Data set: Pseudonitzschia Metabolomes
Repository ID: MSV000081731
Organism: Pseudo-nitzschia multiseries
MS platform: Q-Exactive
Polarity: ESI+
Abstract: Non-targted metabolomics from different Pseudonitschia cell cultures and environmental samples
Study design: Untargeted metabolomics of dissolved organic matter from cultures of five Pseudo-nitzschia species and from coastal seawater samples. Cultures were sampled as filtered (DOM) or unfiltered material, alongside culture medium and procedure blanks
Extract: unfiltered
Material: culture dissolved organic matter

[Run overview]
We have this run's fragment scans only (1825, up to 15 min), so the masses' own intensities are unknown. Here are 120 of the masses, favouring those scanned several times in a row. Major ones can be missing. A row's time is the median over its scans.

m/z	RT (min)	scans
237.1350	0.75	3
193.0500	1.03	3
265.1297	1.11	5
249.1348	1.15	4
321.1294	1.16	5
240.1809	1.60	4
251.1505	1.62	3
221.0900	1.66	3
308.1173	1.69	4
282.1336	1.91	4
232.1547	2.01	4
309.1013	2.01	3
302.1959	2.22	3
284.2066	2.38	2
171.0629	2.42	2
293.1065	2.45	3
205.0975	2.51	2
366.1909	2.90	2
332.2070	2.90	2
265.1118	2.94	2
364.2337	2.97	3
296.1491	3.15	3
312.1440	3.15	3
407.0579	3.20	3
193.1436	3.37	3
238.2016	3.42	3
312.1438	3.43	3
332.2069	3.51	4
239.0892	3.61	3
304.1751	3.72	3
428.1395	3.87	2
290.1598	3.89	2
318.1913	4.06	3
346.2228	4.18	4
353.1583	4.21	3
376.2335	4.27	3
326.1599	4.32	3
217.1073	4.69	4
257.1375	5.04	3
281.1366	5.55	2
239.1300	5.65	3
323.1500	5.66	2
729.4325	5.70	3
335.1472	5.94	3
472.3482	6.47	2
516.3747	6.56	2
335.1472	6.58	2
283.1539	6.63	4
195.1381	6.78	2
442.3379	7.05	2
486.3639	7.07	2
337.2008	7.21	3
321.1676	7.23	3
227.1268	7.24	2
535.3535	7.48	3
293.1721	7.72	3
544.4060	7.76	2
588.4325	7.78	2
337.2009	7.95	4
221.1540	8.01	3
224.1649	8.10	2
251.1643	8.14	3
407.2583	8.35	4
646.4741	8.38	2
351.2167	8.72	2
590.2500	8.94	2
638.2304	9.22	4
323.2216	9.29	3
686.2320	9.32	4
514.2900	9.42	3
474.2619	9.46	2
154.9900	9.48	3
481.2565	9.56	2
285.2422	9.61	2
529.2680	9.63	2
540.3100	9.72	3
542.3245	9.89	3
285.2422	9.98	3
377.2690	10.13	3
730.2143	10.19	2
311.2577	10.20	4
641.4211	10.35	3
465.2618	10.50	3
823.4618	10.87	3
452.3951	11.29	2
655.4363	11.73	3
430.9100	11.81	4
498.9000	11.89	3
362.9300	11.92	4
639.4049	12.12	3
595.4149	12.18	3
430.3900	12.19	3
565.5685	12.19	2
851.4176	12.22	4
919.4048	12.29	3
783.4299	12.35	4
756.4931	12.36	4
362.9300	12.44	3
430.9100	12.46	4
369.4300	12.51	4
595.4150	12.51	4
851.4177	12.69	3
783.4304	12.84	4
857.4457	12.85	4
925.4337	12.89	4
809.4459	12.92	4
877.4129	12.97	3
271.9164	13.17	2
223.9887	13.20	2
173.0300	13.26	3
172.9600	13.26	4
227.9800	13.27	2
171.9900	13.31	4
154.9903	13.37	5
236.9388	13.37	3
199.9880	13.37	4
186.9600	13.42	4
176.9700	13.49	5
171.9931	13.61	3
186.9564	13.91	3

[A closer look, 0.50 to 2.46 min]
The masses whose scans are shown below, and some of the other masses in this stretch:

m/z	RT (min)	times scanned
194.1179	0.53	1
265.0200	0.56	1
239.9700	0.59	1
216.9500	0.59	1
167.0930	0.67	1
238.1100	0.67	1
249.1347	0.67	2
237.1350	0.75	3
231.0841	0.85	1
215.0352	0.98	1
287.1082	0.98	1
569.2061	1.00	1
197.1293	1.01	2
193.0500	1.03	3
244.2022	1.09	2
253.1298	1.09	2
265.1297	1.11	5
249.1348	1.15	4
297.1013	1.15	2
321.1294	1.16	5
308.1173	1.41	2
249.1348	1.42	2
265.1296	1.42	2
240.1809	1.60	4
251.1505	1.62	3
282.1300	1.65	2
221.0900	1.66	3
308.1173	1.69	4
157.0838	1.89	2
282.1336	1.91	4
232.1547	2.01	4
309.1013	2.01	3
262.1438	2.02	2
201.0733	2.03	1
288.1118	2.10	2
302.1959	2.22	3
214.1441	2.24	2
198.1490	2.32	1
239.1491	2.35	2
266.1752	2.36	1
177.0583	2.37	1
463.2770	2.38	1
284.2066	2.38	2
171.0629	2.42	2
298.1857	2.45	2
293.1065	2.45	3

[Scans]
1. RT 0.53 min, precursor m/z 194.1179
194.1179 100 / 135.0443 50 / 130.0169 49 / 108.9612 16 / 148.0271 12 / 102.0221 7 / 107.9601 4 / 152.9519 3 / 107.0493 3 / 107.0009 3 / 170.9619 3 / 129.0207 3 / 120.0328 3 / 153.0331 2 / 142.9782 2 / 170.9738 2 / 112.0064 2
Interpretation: Best ion formula, uncertain: C11H16NO2+.

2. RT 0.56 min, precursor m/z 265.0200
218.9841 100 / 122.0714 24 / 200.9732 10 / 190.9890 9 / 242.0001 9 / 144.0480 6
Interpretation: Reads as inorganic or metal-containing ion. This scan alone may not settle the call.

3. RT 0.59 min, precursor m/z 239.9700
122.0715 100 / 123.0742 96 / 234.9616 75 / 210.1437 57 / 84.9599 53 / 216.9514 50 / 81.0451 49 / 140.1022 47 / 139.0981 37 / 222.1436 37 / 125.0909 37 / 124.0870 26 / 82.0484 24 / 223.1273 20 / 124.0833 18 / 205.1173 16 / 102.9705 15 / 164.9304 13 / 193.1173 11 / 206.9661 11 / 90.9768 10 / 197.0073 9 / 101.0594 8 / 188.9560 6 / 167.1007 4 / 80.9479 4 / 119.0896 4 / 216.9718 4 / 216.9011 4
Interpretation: Reads as inorganic or metal-containing ion. This scan alone may not settle the call.

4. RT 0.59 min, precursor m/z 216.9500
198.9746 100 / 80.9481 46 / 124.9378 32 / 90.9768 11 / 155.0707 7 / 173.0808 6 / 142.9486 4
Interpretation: Reads as inorganic or metal-containing ion. This scan alone may not settle the call.

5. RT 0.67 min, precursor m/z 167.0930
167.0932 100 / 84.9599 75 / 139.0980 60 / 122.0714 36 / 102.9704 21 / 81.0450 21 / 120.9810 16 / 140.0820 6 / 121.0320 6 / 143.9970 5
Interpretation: C7H11N4O+; most likely C7H10N4O as [M+H]+. No structure assigned. This scan alone may not settle the call.
Annotated peaks:
m/z 167.0932 C7H11N4O+ precursor
m/z 140.0820 C6H10N3O+ (loss of HCN)
m/z 139.0980 C6H11N4+ (loss of CO)
m/z 122.0714 C6H8N3+ (loss of CH3NO)
m/z 81.0450 C4H5N2+ (loss of C3H6N2O)

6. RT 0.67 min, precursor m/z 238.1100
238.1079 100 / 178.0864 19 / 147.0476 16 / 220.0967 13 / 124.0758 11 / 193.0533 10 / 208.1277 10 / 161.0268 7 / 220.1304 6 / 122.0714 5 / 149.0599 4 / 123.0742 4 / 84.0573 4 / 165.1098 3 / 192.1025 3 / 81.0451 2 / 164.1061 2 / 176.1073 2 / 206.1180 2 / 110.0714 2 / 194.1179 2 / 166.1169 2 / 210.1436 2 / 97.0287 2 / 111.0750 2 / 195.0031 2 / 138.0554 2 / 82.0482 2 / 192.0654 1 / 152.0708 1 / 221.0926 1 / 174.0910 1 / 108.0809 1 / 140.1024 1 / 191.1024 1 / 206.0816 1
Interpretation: C12H16NO4+; most likely C12H15NO4 as [M+H]+. No structure assigned.

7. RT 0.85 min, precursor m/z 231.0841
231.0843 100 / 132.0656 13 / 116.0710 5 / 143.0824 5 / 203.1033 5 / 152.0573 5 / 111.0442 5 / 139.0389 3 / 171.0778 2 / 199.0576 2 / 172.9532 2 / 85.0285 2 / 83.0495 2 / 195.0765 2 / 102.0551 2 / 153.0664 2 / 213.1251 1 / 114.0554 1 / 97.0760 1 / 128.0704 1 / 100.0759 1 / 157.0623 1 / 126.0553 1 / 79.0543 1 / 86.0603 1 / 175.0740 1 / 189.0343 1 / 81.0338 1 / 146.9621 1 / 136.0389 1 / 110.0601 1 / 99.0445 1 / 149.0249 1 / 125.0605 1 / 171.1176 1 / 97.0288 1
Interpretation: Best ion formula, uncertain: C8H16NaO6+. This spectrum alone may not be enough to confirm it.

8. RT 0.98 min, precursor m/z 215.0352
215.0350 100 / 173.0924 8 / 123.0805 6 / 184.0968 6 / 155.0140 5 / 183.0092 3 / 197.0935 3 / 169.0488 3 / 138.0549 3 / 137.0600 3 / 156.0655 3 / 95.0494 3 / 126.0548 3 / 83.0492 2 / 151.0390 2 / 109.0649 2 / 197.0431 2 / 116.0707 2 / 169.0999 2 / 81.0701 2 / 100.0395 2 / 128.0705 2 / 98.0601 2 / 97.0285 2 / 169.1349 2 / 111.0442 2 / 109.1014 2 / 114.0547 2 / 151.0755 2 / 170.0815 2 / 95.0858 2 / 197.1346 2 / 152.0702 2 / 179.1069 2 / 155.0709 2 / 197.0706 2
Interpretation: The ion is C7H12NaO4S+. This scan alone may not settle the call.

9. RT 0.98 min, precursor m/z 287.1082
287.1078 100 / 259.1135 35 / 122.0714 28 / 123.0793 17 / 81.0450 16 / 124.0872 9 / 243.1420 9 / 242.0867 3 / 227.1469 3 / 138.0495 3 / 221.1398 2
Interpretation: Losses from the precursor: CO to 259.1135. By mass alone: 122.0714 C6H8N3+, 81.0450 C4H5N2+.

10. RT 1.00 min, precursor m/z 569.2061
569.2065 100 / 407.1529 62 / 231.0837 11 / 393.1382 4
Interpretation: Best ion formula, uncertain: C21H38NaO16+. Likely class: Organooxygen compounds.
Possible structures for C21H38O16 [M+Na]+ (probability):
COC1OC(CO)C(OC2OC(CO)C(OC3OC(CO)C(O)C(O)C3O)C(OC)C2O)C(OC)C1O, p=0.12
other, p=0.88
Annotated peaks:
m/z 569.2065 C21H38NaO16+ precursor
m/z 407.1529 C15H28NaO11+
m/z 231.0837 C8H16NaO6+

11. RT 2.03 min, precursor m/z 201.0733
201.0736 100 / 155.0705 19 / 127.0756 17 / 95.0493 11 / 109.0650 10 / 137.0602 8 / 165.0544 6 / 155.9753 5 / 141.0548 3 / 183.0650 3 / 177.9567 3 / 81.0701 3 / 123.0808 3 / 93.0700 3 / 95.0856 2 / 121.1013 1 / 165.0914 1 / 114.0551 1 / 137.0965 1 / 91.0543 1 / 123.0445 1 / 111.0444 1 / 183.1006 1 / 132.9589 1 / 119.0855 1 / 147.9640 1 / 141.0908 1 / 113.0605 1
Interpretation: C7H14NaO5+; most likely C7H14O5 as [M+Na]+. No structure assigned. This ion alone may not settle the call.
Annotated peaks:
m/z 201.0736 C7H14NaO5+ precursor
m/z 141.0548 C7H9O3+
m/z 127.0756 C7H11O2+
m/z 123.0445 C7H7O2+
m/z 113.0605 C6H9O2+
m/z 111.0444 C6H7O2+
m/z 109.0650 C7H9O+
m/z 95.0493 C6H7O+
m/z 93.0700 C7H9+
m/z 91.0543 C7H7+
m/z 81.0701 C6H9+

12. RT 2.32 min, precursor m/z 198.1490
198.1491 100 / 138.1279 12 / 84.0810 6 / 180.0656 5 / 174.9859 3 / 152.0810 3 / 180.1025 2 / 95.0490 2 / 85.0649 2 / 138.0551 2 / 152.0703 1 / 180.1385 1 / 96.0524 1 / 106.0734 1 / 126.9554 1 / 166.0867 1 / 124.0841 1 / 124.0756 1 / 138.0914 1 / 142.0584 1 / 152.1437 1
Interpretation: The ion is C11H20NO2+. This scan alone may not settle the call.
Annotated peaks:
m/z 198.1491 C11H20NO2+ precursor
m/z 180.1385 C11H18NO+ (loss of H2O)
m/z 152.1437 C10H18N+ (loss of CH2O2)
m/z 138.1279 C9H16N+ (loss of C2H4O2)
m/z 138.0914 C8H12NO+ (loss of C3H8O)
m/z 124.0756 C7H10NO+ (loss of C4H10O)
m/z 95.0490 C6H7O+
m/z 85.0649 C5H9O+
m/z 84.0810 C5H10N+

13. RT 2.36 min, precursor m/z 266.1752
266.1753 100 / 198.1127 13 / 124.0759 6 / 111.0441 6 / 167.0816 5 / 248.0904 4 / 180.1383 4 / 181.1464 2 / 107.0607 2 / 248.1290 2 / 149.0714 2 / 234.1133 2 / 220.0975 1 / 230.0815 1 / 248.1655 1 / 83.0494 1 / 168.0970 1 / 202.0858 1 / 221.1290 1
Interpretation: Best ion formula, uncertain: C15H24NO3+.
Annotated peaks:
m/z 266.1753 C15H24NO3+ precursor
m/z 248.1655 C15H22NO2+ (loss of H2O)
m/z 198.1127 C10H16NO3+ (loss of C5H8)
m/z 180.1383 C11H18NO+ (loss of C4H6O2)
m/z 124.0759 C7H10NO+
m/z 111.0441 C6H7O2+
m/z 83.0494 C5H7O+

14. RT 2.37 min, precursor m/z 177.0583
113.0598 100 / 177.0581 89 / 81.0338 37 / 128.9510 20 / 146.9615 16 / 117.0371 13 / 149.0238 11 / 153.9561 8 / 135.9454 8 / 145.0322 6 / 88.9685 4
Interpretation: Losses from the precursor: C2H4O2 to 117.0371. By mass alone: 113.0598 C6H9O2+. Candidate ion formulas, none certain: C7H13O3S+ 0.29.

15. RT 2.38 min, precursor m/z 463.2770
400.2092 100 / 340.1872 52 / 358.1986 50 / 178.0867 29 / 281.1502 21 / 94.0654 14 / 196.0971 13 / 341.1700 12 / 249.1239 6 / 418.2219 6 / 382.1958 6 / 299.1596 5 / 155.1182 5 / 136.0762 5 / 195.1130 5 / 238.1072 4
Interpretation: By mass alone: 155.1182 C8H15N2O+, 136.0762 C8H10NO+, 94.0654 C6H8N+.

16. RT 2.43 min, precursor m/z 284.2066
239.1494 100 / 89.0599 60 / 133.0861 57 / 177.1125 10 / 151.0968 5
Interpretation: [M+NH4]+ of C12H26O6; best candidate, uncertain: 3,6,9,12,15-Pentaoxaheptadecan-1-ol, CCOCCOCCOCCOCCOCCO. Likely class: Organooxygen compounds.
Possible structures for C12H26O6 [M+NH4]+ (probability):
3,6,9,12,15-Pentaoxaheptadecan-1-ol, CCOCCOCCOCCOCCOCCO, p=0.55
other, p=0.45
Annotated peaks:
m/z 239.1494 C10H23O6+ (loss of C2H7N)
m/z 151.0968 C6H15O4+
m/z 133.0861 C6H13O3+
m/z 89.0599 C4H9O2+

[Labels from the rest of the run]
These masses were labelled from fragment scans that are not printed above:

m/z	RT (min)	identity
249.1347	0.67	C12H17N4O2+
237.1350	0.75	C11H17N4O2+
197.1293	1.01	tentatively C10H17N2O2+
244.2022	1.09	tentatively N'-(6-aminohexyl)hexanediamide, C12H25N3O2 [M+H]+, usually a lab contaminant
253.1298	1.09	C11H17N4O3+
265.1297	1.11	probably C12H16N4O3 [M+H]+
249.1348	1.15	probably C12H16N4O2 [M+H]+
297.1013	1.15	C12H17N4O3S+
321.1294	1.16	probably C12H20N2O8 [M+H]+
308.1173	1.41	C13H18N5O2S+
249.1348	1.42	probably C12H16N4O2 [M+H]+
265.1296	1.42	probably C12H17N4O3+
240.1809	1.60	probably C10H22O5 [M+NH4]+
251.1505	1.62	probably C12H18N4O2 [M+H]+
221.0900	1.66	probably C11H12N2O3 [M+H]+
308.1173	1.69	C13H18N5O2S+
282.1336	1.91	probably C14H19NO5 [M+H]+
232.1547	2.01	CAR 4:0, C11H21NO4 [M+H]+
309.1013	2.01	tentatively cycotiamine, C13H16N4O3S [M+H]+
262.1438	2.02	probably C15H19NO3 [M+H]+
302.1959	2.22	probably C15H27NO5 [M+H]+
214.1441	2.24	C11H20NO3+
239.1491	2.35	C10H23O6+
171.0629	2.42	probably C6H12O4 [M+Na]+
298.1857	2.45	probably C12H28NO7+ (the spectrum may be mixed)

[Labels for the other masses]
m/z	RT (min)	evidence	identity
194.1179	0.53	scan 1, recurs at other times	tentatively C11H16NO2+ (perhaps background, or a peak's tail)
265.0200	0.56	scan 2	probably an inorganic or metal-containing ion
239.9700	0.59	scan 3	probably an inorganic or metal-containing ion
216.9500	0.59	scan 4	probably an inorganic or metal-containing ion
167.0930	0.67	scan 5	probably C7H10N4O [M+H]+
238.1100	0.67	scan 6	probably C12H15NO4 [M+H]+
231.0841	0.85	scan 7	tentatively C8H16NaO6+
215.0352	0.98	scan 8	probably C7H12NaO4S+
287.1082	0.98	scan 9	unlabelled
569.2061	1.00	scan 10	tentatively C21H38NaO16+
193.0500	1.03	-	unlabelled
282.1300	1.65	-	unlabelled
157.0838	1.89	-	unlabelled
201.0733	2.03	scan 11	probably C7H14O5 [M+Na]+
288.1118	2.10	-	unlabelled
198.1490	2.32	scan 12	probably C11H20NO2+
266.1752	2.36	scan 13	tentatively C15H24NO3+
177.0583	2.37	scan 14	unlabelled
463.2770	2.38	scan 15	unlabelled
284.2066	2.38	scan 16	tentatively 3,6,9,12,15-Pentaoxaheptadecan-1-ol, C12H26O6 [M+NH4]+, usually a lab contaminant
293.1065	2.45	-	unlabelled